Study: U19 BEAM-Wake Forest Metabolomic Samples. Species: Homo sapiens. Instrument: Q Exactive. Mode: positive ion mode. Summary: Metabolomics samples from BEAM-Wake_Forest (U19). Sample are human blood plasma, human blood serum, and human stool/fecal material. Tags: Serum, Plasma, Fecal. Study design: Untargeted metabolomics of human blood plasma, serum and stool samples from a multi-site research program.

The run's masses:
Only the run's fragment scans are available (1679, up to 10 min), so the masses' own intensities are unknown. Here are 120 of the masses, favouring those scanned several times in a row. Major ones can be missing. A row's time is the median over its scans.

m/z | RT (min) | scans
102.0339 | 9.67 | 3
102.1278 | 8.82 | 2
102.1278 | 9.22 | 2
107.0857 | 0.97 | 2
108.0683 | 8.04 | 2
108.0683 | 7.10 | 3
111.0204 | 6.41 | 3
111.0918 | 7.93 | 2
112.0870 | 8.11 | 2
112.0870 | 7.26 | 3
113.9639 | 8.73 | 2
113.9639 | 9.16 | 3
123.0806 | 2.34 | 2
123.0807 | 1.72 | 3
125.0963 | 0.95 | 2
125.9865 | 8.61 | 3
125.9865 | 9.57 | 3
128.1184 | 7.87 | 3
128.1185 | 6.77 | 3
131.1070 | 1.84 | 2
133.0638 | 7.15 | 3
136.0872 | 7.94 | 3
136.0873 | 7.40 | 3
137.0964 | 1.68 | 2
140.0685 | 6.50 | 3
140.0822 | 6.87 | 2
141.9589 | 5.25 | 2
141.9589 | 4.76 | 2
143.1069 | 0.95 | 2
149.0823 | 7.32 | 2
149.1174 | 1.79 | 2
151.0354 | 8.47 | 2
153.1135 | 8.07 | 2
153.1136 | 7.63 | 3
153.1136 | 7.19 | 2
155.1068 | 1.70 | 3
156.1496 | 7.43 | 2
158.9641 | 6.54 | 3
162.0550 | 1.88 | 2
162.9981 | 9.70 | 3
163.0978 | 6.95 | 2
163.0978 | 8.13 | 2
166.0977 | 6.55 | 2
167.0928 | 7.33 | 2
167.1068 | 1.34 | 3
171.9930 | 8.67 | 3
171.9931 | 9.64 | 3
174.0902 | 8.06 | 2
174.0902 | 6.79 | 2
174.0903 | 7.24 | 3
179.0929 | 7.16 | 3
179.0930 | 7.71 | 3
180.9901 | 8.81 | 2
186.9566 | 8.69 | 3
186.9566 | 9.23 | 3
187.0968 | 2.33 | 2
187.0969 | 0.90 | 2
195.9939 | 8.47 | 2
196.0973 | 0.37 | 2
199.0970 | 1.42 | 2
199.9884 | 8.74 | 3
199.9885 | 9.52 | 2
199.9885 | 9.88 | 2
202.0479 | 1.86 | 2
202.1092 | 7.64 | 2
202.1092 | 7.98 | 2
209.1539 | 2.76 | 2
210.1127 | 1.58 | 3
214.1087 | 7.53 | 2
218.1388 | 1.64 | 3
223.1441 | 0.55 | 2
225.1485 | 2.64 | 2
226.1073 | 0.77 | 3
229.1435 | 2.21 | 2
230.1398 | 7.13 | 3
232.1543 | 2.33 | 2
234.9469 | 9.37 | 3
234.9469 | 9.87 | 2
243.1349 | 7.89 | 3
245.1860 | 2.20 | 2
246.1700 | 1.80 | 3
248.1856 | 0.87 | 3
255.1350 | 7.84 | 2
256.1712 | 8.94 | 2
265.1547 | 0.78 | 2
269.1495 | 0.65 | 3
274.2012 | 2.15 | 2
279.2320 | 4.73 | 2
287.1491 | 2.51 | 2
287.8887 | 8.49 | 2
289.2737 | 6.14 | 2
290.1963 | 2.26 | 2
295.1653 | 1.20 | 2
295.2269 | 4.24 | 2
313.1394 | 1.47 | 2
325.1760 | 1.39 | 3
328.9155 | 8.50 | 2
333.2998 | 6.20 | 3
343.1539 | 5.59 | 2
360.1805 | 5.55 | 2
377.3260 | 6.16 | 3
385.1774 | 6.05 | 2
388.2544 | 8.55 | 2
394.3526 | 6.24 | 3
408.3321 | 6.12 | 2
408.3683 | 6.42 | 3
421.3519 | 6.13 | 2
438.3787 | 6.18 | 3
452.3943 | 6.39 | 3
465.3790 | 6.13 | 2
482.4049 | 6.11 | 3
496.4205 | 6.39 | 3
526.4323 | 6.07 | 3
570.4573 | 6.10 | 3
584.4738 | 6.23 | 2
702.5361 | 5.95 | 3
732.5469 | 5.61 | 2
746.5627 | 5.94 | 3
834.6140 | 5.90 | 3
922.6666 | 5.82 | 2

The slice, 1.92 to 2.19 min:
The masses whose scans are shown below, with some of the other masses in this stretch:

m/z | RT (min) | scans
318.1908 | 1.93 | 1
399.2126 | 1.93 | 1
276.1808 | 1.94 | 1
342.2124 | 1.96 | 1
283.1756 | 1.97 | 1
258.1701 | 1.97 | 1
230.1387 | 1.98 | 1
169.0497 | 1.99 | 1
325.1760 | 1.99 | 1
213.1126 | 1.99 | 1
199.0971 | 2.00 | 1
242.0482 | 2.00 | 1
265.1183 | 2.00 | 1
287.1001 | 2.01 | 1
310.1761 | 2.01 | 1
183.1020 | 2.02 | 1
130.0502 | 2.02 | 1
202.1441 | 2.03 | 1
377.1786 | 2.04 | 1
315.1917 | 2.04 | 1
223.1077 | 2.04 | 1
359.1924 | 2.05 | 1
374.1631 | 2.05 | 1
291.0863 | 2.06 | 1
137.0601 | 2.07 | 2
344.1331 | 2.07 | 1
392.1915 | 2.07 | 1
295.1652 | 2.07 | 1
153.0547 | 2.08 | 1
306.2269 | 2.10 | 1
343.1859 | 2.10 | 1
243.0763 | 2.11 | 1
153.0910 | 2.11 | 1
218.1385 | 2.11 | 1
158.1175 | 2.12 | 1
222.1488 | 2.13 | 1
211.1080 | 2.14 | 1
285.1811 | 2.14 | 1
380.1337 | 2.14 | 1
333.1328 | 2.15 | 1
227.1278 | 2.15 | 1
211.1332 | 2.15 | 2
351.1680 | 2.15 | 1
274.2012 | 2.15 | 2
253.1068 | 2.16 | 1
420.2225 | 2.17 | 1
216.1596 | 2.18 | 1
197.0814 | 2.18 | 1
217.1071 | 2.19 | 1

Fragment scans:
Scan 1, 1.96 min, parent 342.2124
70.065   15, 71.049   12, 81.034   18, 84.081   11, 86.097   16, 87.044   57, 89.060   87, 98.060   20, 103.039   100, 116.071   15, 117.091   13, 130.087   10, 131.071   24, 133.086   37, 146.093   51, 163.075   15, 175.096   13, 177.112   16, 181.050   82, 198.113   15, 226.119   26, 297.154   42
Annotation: The ion is C14H32NO8+.
Peak assignments: 71.049 = C4H7O+; 81.034 = C5H5O+; 87.044 = C4H7O2+; 89.060 = C4H9O2+; 103.039 = C4H7O3+; 117.091 = C6H13O2+; 131.071 = C6H11O3+; 133.086 = C6H13O3+; 163.075 = C10H11O2+; 175.096 = C8H15O4+; 177.112 = C8H17O4+; 181.050 = C9H9O4+; 297.154 = C12H25O8+ (loss of C2H7N)

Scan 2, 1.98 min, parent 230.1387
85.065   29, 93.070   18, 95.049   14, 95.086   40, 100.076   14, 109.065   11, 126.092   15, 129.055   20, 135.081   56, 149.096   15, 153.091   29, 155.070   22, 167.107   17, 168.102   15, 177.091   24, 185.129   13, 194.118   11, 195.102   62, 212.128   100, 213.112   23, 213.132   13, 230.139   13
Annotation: The ion is C11H20NO4+.
Peak assignments: 85.065 = C5H9O+; 93.070 = C7H9+; 95.049 = C6H7O+; 95.086 = C7H11+; 100.076 = C5H10NO+; 109.065 = C7H9O+; 126.092 = C7H12NO+; 129.055 = C6H9O3+; 135.081 = C9H11O+; 149.096 = C10H13O+; 153.091 = C9H13O2+ (loss of C2H7NO2); 155.070 = C8H11O3+ (loss of C3H9NO); 167.107 = C10H15O2+ (loss of CH5NO2); 168.102 = C9H14NO2+ (loss of C2H6O2); 177.091 = C11H13O2+ (loss of 2 H2O + NH3); 194.118 = C11H16NO2+ (loss of 2 H2O); 195.102 = C11H15O3+ (loss of H2O + NH3); 212.128 = C11H18NO3+ (loss of H2O); 213.112 = C11H17O4+ (loss of NH3); 230.139 = precursor

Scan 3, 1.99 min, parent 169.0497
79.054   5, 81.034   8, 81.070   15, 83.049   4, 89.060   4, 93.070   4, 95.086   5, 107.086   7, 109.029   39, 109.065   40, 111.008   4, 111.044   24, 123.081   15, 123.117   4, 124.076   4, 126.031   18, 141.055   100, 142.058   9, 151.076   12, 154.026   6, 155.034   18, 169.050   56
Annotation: Ion C8H9O4+, likely [M+H]+ of C8H8O4; structure open.
Candidates for C8H8O4 [M+H]+, with the chance of each: 2,6-Dimethoxyquinone, COC1=CC(=O)C=C(OC)C1=O, p=0.18; 2,5-Dimethoxy-1,4-benzoquinone, COC1=CC(=O)C(OC)=CC1=O, p=0.14; 4,5-dimethoxycyclohexa-3,5-diene-1,2-dione, COC1=CC(=O)C(=O)C=C1OC, p=0.05; 3,5-dimethoxycyclohexa-3,5-diene-1,2-dione, COC1=CC(=O)C(=O)C(OC)=C1, p=0.04; other, p=0.59
Peak assignments: 79.054 = C6H7+ (loss of C2H2O4); 81.034 = C5H5O+ (loss of C3H4O3); 81.070 = C6H9+ (loss of C2O4); 83.049 = C5H7O+ (loss of C3H2O3); 109.029 = C6H5O2+ (loss of C2H4O2); 111.044 = C6H7O2+ (loss of C2H2O2); 126.031 = C6H6O3+•; 141.055 = C7H9O3+ (loss of CO); 155.034 = C7H7O4+ (loss of CH2); 169.050 = precursor

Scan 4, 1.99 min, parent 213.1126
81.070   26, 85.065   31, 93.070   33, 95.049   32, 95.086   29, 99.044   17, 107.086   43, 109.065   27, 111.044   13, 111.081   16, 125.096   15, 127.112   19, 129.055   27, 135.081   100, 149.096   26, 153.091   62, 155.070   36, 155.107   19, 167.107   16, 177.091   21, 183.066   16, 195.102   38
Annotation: Level 4: C11H17O4+.
Peak assignments: 81.070 = C6H9+; 85.065 = C5H9O+; 93.070 = C7H9+; 95.049 = C6H7O+; 95.086 = C7H11+; 99.044 = C5H7O2+; 107.086 = C8H11+; 109.065 = C7H9O+; 111.044 = C6H7O2+; 111.081 = C7H11O+; 125.096 = C8H13O+ (loss of C3H4O3); 127.112 = C8H15O+ (loss of C3H2O3); 129.055 = C6H9O3+ (loss of C5H8O); 135.081 = C9H11O+ (loss of C2H6O3); 149.096 = C10H13O+ (loss of CH2O2 + H2O); 153.091 = C9H13O2+ (loss of C2H4O2); 155.070 = C8H11O3+ (loss of C3H6O); 155.107 = C9H15O2+ (loss of C2H2O2); 167.107 = C10H15O2+ (loss of CH2O2); 177.091 = C11H13O2+ (loss of 2 H2O); 183.066 = C9H11O4+ (loss of C2H6); 195.102 = C11H15O3+ (loss of H2O)

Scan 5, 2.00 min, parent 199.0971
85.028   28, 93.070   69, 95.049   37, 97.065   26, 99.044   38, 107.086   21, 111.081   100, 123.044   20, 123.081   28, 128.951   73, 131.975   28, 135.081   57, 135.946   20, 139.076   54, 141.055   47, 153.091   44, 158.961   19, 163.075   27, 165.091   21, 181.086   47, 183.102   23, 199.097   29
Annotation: The ion is C10H15O4+.
Candidates for C10H14O4 [M+H]+, with the chance of each: 1-(2-methyl-5-oxooxolan-2-yl)pentane-1,4-dione, CC(=O)CCC(=O)C1(C)CCC(=O)O1, p=0.14; other, p=0.86
Peak assignments: 85.028 = C4H5O2+; 93.070 = C7H9+; 95.049 = C6H7O+; 97.065 = C6H9O+; 99.044 = C5H7O2+; 107.086 = C8H11+ (loss of C2H4O4); 111.081 = C7H11O+ (loss of C3H4O3); 123.044 = C7H7O2+ (loss of C3H8O2); 123.081 = C8H11O+ (loss of C2H4O3); 135.081 = C9H11O+ (loss of CH2O2 + H2O); 139.076 = C8H11O2+ (loss of C2H4O2); 141.055 = C7H9O3+ (loss of C3H6O); 153.091 = C9H13O2+ (loss of CH2O2); 163.075 = C10H11O2+ (loss of 2 H2O); 181.086 = C10H13O3+ (loss of H2O); 199.097 = precursor

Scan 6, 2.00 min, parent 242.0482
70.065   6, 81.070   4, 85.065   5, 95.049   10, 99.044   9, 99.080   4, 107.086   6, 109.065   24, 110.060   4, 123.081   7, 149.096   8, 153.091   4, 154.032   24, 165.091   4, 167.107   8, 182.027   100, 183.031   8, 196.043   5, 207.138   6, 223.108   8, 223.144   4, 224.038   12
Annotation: Ion C10H12NO4S+, likely [M+H]+ of C10H11NO4S; structure open.
Peak assignments: 70.065 = C4H8N+; 81.070 = C6H9+; 85.065 = C5H9O+; 95.049 = C6H7O+; 99.044 = C5H7O2+; 107.086 = C8H11+; 109.065 = C7H9O+; 110.060 = C6H8NO+; 123.081 = C8H11O+; 154.032 = C7H8NOS+ (loss of C3H4O3); 182.027 = C8H8NO2S+ (loss of C2H4O2); 196.043 = C9H10NO2S+ (loss of CH2O2); 224.038 = C10H10NO3S+ (loss of H2O)

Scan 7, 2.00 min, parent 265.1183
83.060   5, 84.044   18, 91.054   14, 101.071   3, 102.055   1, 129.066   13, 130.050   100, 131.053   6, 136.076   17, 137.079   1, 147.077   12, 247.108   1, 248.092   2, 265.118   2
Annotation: Neutral formula C13H16N2O4 ([M+H]+); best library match Phenylacetylglutamine, SMILES N=C(O)CCC(N=C(O)Cc1ccccc1)C(=O)O.
Peak assignments: 83.060 = C4H7N2+; 84.044 = C4H6NO+; 91.054 = C7H7+ benzyl/tropylium; 101.071 = C4H9N2O+; 102.055 = C4H8NO2+; 129.066 = C5H9N2O2+; 130.050 = C5H8NO3+ from *C(CCC(=N)O)C(=O)O; 136.076 = C8H10NO+ from *N=C(O)Cc1ccccc1; 147.077 = C5H11N2O3+; 247.108 = C13H15N2O3+ (loss of H2O); 248.092 = C13H14NO4+ (loss of NH3); 265.118 = precursor

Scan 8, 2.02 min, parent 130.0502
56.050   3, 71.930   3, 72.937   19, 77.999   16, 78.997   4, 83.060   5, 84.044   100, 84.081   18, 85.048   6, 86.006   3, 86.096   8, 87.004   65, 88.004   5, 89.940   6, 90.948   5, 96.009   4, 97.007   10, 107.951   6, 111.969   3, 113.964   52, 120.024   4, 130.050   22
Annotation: The ion is C5H8NO3+. Possibly formed in the source. Much of the strong signal is not assigned to this ion.

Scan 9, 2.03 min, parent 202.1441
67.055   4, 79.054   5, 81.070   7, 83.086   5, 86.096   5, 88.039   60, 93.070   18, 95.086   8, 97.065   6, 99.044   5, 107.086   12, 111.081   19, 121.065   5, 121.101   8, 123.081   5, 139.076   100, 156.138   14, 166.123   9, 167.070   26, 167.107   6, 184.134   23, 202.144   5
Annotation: Tentative composition C10H20NO3+.
Peak assignments: 67.055 = C5H7+; 79.054 = C6H7+; 81.070 = C6H9+; 83.086 = C6H11+; 86.096 = C5H12N+; 88.039 = C3H6NO2+; 93.070 = C7H9+; 95.086 = C7H11+; 97.065 = C6H9O+; 99.044 = C5H7O2+; 107.086 = C8H11+; 111.081 = C7H11O+ (loss of C3H9NO2); 121.065 = C8H9O+; 121.101 = C9H13+; 123.081 = C8H11O+; 139.076 = C8H11O2+; 156.138 = C9H18NO+ (loss of CH2O2); 166.123 = C10H16NO+ (loss of 2 H2O); 167.107 = C10H15O2+ (loss of H2O + NH3); 184.134 = C10H18NO2+ (loss of H2O); 202.144 = precursor

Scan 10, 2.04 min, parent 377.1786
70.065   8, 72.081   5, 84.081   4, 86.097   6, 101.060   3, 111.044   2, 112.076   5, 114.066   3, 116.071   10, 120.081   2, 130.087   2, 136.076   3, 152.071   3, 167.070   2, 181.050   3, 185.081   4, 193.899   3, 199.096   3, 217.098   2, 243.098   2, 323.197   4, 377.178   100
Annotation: Low-mass fragments fit 152.071 C8H10NO2+, 136.076 C8H10NO+, 130.087 C6H12NO2+, 120.081 C8H10N+, 116.071 C5H10NO2+, 114.066 C4H8N3O+, 112.076 C6H10NO+, 111.044 C6H7O2+, 101.060 C5H9O2+, 86.097 C5H12N+, 84.081 C5H10N+, 72.081 C4H10N+, 70.065 C4H8N+. Commonly read as 136.076 (tyrosine immonium), 120.081 (phenylalanine immonium), 86.097 (leucine or isoleucine immonium), though other structures fit. No confident formula. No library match.

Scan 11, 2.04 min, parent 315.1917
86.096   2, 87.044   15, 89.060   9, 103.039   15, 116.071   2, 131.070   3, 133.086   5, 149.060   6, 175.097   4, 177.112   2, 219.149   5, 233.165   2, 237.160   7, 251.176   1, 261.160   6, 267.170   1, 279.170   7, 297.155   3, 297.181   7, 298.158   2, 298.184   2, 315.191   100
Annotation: Ion C15H27N2O5+, likely [M+H]+ of C15H26N2O5; structure open.
Peak assignments: 86.096 = C5H12N+; 87.044 = C4H7O2+; 89.060 = C4H9O2+; 103.039 = C4H7O3+; 116.071 = C5H10NO2+; 131.070 = C6H11O3+; 133.086 = C6H13O3+; 149.060 = C9H9O2+; 175.097 = C8H15O4+; 177.112 = C8H17O4+; 219.149 = C13H19N2O+; 233.165 = C14H21N2O+; 237.160 = C13H21N2O2+ (loss of C2H6O3); 251.176 = C14H23N2O2+ (loss of CH2O2 + H2O); 261.160 = C15H21N2O2+ (loss of 3 H2O); 267.170 = C14H23N2O3+ (loss of CH4O2); 279.170 = C15H23N2O3+ (loss of 2 H2O); 297.181 = C15H25N2O4+ (loss of H2O); 315.191 = precursor

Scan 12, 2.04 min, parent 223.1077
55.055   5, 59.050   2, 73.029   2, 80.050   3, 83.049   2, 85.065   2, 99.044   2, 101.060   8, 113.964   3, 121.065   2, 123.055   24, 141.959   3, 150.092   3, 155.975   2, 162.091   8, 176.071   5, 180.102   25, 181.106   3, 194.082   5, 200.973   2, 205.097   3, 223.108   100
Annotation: The ion is C11H15N2O3+.
Peak assignments: 55.055 = C4H7+; 59.050 = C3H7O+; 73.029 = C3H5O2+; 80.050 = C5H6N+; 83.049 = C5H7O+; 85.065 = C5H9O+; 99.044 = C5H7O2+; 101.060 = C5H9O2+; 121.065 = C8H9O+; 123.055 = C6H7N2O+; 150.092 = C9H12NO+ (loss of C2H3NO2); 162.091 = C10H12NO+ (loss of CH3NO2); 176.071 = C10H10NO2+ (loss of CH5NO); 180.102 = C10H14NO2+ (loss of HNCO); 194.082 = C10H12NO3+ (loss of CH3N); 205.097 = C11H13N2O2+ (loss of H2O); 223.108 = precursor

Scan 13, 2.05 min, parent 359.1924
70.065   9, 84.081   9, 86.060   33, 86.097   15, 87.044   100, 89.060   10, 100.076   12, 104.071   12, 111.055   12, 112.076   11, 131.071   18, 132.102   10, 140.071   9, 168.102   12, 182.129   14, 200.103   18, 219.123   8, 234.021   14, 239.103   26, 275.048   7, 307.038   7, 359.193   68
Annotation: Ion C15H27N4O6+, likely [M+H]+ of C15H26N4O6; structure open. This scan alone may not settle the call.
Peak assignments: 70.065 = C4H8N+; 84.081 = C5H10N+; 86.060 = C4H8NO+; 86.097 = C5H12N+; 87.044 = C4H7O2+; 89.060 = C4H9O2+; 100.076 = C5H10NO+; 104.071 = C4H10NO2+; 111.055 = C5H7N2O+; 112.076 = C6H10NO+; 131.071 = C6H11O3+; 132.102 = C6H14NO2+; 140.071 = C7H10NO2+; 168.102 = C9H14NO2+; 182.129 = C9H16N3O+; 200.103 = C8H14N3O3+; 219.123 = C10H19O5+; 239.103 = C11H15N2O4+; 359.193 = precursor

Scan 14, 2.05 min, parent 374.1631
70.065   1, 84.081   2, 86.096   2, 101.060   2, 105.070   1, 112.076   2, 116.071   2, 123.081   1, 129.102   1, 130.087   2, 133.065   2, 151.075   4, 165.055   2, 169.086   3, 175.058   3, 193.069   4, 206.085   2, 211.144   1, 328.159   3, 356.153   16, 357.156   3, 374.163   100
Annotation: Tentative composition C17H28NO6S+.
Peak assignments: 70.065 = C4H8N+; 84.081 = C5H10N+; 86.096 = C5H12N+; 101.060 = C5H9O2+; 105.070 = C8H9+; 112.076 = C6H10NO+; 116.071 = C5H10NO2+; 123.081 = C8H11O+; 130.087 = C6H12NO2+; 133.065 = C9H9O+; 151.075 = C9H11O2+; 165.055 = C9H9O3+; 169.086 = C9H13O3+; 175.058 = C11H11S+; 193.069 = C11H13OS+; 206.085 = C8H16NO3S+; 328.159 = C16H26NO4S+ (loss of CH2O2); 356.153 = C17H26NO5S+ (loss of H2O); 374.163 = precursor

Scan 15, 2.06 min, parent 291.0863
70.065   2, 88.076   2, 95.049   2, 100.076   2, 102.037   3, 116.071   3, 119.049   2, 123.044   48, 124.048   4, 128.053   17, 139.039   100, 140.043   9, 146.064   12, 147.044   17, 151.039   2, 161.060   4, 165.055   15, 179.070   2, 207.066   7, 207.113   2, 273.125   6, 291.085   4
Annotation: Ion C15H15O6+, likely [M+H]+ of C15H14O6; structure open.
Candidates for C15H14O6 [M+H]+, with the chance of each: epicatechin, Oc1cc(O)c2c(c1)OC(c1ccc(O)c(O)c1)C(O)C2, p=0.13; other, p=0.87
Peak assignments: 123.044 = C7H7O2+; 139.039 = C7H7O3+; 147.044 = C9H7O2+; 165.055 = C9H9O3+; 207.066 = C11H11O4+ (loss of C4H4O2); 291.085 = precursor

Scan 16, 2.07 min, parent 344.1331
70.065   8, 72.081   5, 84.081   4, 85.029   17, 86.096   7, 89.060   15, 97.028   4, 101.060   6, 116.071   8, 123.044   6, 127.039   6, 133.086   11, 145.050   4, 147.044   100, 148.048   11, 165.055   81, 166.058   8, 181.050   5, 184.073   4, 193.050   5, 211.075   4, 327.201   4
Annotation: The ion is C15H22NO8+.
Peak assignments: 85.029 = C4H5O2+; 89.060 = C4H9O2+; 97.028 = C5H5O2+; 101.060 = C5H9O2+; 123.044 = C7H7O2+; 127.039 = C6H7O3+; 133.086 = C6H13O3+; 145.050 = C6H9O4+; 147.044 = C9H7O2+; 165.055 = C9H9O3+; 181.050 = C9H9O4+; 193.050 = C10H9O4+

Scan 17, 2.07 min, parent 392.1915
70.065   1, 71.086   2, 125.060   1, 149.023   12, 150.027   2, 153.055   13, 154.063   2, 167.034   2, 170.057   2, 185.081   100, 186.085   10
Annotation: Ion C17H30NO9+, likely [M+NH4]+ of C17H26O9; structure open.
Peak assignments: 149.023 = C8H5O3+; 153.055 = C8H9O3+; 185.081 = C9H13O4+

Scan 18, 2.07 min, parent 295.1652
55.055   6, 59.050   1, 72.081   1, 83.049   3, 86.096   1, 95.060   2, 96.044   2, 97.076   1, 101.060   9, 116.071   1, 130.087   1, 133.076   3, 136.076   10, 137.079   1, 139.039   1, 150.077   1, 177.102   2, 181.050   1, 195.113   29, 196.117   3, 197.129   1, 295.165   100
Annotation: The ion is C15H23N2O4+.
Peak assignments: 55.055 = C4H7+; 83.049 = C5H7O+; 95.060 = C5H7N2+; 96.044 = C5H6NO+; 101.060 = C5H9O2+; 133.076 = C8H9N2+; 136.076 = C8H10NO+; 177.102 = C10H13N2O+; 195.113 = C10H15N2O2+; 295.165 = precursor

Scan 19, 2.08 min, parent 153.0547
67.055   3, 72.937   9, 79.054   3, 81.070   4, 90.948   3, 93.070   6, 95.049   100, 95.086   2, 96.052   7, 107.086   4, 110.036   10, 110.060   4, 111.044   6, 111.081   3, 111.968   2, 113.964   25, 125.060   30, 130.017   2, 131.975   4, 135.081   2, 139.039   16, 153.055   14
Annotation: Ion C8H9O3+, likely [M+H]+ of C8H8O3; structure open.
Peak assignments: 95.049 = C6H7O+ (loss of C2H2O2); 111.044 = C6H7O2+ (loss of C2H2O); 125.060 = C7H9O2+ (loss of CO); 139.039 = C7H7O3+ (loss of CH2); 153.055 = precursor

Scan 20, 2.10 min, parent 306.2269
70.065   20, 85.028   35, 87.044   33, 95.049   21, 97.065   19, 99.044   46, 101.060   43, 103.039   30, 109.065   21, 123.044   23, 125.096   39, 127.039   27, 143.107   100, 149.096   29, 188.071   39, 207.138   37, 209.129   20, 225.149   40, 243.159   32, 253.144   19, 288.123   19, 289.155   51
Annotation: Ion C15H32NO5+, likely [M+NH4]+ of C15H28O5; structure open.
Peak assignments: 85.028 = C4H5O2+; 87.044 = C4H7O2+; 95.049 = C6H7O+; 97.065 = C6H9O+; 99.044 = C5H7O2+; 101.060 = C5H9O2+; 103.039 = C4H7O3+; 109.065 = C7H9O+; 123.044 = C7H7O2+; 125.096 = C8H13O+; 127.039 = C6H7O3+; 143.107 = C8H15O2+; 149.096 = C10H13O+; 207.138 = C13H19O2+; 225.149 = C13H21O3+; 243.159 = C13H23O4+

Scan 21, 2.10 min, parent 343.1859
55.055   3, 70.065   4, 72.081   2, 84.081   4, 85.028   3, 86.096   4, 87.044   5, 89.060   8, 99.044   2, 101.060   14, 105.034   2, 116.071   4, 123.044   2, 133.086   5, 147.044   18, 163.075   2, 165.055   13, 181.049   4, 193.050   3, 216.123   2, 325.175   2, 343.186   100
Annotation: Tentative composition C16H27N2O6+. This scan alone may not settle the call.
Peak assignments: 55.055 = C4H7+; 70.065 = C4H8N+; 72.081 = C4H10N+; 84.081 = C5H10N+; 85.028 = C4H5O2+; 86.096 = C5H12N+; 87.044 = C4H7O2+; 89.060 = C4H9O2+; 99.044 = C5H7O2+; 101.060 = C5H9O2+; 105.034 = C7H5O+; 116.071 = C5H10NO2+; 123.044 = C7H7O2+; 133.086 = C6H13O3+; 147.044 = C9H7O2+; 163.075 = C10H11O2+; 165.055 = C9H9O3+; 181.049 = C9H9O4+; 216.123 = C10H18NO4+; 325.175 = C16H25N2O5+ (loss of H2O); 343.186 = precursor

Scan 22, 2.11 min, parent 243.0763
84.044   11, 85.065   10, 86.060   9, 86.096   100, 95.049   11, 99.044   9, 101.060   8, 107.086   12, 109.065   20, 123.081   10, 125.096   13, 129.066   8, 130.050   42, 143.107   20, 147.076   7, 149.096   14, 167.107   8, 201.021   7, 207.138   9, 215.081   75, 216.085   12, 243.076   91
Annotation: Tentative composition C13H11N2O3+. Another ion of the same compound would help confirm this.

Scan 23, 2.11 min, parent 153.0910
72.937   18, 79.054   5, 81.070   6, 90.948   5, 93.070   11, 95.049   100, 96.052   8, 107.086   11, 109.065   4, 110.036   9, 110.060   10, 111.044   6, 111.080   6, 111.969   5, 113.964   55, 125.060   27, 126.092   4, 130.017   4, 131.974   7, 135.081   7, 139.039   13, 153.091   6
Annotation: Ion C9H13O2+, likely [M+H]+ of C9H12O2; structure open.
Peak assignments: 79.054 = C6H7+ (loss of C3H6O2); 81.070 = C6H9+ (loss of C3H4O2); 93.070 = C7H9+ (loss of C2H4O2); 95.049 = C6H7O+ (loss of C3H6O); 107.086 = C8H11+ (loss of CH2O2); 109.065 = C7H9O+ (loss of C2H4O); 111.044 = C6H7O2+ (loss of C3H6); 111.080 = C7H11O+ (loss of C2H2O); 125.060 = C7H9O2+ (loss of C2H4); 135.081 = C9H11O+ (loss of H2O); 153.091 = precursor

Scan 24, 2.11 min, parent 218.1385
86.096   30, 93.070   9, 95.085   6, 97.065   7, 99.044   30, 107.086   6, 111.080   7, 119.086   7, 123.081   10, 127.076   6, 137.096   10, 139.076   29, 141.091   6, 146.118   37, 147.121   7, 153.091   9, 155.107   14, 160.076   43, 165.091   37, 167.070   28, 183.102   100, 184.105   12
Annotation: The ion is C10H20NO4+.
Peak assignments: 93.070 = C7H9+; 95.085 = C7H11+; 97.065 = C6H9O+; 99.044 = C5H7O2+; 107.086 = C8H11+; 111.080 = C7H11O+; 119.086 = C9H11+; 123.081 = C8H11O+; 127.076 = C7H11O2+ (loss of C3H9NO2); 137.096 = C9H13O+; 139.076 = C8H11O2+; 141.091 = C8H13O2+ (loss of C2H7NO2); 153.091 = C9H13O2+; 155.107 = C9H15O2+ (loss of CH5NO2); 165.091 = C10H13O2+ (loss of 2 H2O + NH3); 183.102 = C10H15O3+ (loss of H2O + NH3)

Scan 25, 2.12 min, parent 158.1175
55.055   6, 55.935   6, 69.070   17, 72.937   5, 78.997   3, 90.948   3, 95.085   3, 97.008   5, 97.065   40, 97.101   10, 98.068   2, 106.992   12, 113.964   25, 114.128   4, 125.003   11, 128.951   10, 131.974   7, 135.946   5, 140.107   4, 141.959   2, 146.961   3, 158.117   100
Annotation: The ion is C8H16NO2+.

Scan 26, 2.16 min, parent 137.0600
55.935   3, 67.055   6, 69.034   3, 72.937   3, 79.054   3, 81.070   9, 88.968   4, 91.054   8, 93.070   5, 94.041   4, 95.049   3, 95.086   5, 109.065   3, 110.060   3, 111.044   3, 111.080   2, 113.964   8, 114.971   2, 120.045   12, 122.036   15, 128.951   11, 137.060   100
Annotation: Tentative composition C8H9O2+. Possibly formed in the source.
Peak assignments: 67.055 = C5H7+ (loss of C3H2O2); 69.034 = C4H5O+ (loss of C4H4O); 79.054 = C6H7+ (loss of C2H2O2); 81.070 = C6H9+ (loss of C2O2); 91.054 = C7H7+ (loss of CH2O2); 93.070 = C7H9+ (loss of CO2); 94.041 = C6H6O+•; 95.049 = C6H7O+ (loss of C2H2O); 109.065 = C7H9O+ (loss of CO); 111.044 = C6H7O2+ (loss of C2H2); 122.036 = C7H6O2+•; 137.060 = precursor

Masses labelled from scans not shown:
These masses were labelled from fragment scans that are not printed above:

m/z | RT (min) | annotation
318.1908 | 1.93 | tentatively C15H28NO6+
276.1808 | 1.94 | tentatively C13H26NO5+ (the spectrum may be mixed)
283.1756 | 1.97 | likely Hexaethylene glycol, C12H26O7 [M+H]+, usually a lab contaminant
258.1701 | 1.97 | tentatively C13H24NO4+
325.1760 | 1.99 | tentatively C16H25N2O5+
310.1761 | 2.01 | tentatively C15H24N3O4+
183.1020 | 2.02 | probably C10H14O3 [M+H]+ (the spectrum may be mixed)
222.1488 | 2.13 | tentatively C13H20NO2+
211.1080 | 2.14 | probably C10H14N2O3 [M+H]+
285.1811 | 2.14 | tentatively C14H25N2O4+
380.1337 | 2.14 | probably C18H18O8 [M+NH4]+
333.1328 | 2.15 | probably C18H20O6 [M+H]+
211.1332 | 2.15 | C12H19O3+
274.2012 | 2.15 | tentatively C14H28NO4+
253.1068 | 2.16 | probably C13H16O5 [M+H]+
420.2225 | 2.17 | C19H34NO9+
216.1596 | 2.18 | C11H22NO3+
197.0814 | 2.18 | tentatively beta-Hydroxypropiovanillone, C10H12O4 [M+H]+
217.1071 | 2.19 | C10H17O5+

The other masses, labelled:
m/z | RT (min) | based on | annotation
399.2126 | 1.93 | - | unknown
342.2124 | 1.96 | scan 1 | C14H32NO8+
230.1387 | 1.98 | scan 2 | C11H20NO4+
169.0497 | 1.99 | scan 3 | probably C8H8O4 [M+H]+
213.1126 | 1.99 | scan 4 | C11H17O4+
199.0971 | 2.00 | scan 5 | C10H15O4+
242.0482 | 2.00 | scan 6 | probably C10H11NO4S [M+H]+
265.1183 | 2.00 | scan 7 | putatively Phenylacetylglutamine, C13H16N2O4 [M+H]+
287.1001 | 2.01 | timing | probably [M+Na]+ of the molecule that gives 265.1183 (putatively Phenylacetylglutamine)
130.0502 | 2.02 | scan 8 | probably C5H8NO3+ (the spectrum may be mixed)
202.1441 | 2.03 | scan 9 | tentatively C10H20NO3+
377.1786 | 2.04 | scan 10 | unknown
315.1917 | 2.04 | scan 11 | probably C15H26N2O5 [M+H]+
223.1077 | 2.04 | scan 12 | C11H15N2O3+
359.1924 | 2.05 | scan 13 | probably C15H26N4O6 [M+H]+
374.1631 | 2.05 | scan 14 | tentatively C17H28NO6S+
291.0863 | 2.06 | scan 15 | probably C15H14O6 [M+H]+
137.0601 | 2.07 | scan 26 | tentatively C8H9O2+
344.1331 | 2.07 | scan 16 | C15H22NO8+
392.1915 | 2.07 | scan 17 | probably C17H26O9 [M+NH4]+
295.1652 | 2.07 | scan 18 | C15H23N2O4+
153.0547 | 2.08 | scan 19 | probably C8H8O3 [M+H]+
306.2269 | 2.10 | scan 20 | probably C15H28O5 [M+NH4]+
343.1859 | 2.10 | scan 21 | tentatively C16H27N2O6+
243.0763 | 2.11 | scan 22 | tentatively C13H11N2O3+
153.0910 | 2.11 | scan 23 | probably C9H12O2 [M+H]+
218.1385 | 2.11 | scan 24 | C10H20NO4+
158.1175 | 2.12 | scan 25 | probably C8H16NO2+
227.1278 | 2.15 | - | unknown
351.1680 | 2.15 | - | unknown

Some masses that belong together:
- At 2.00 min, 2 masses probably come from one molecule, putatively Phenylacetylglutamine (C13H16N2O4): 265.1183 [M+H]+ and 287.1001 [M+Na]+.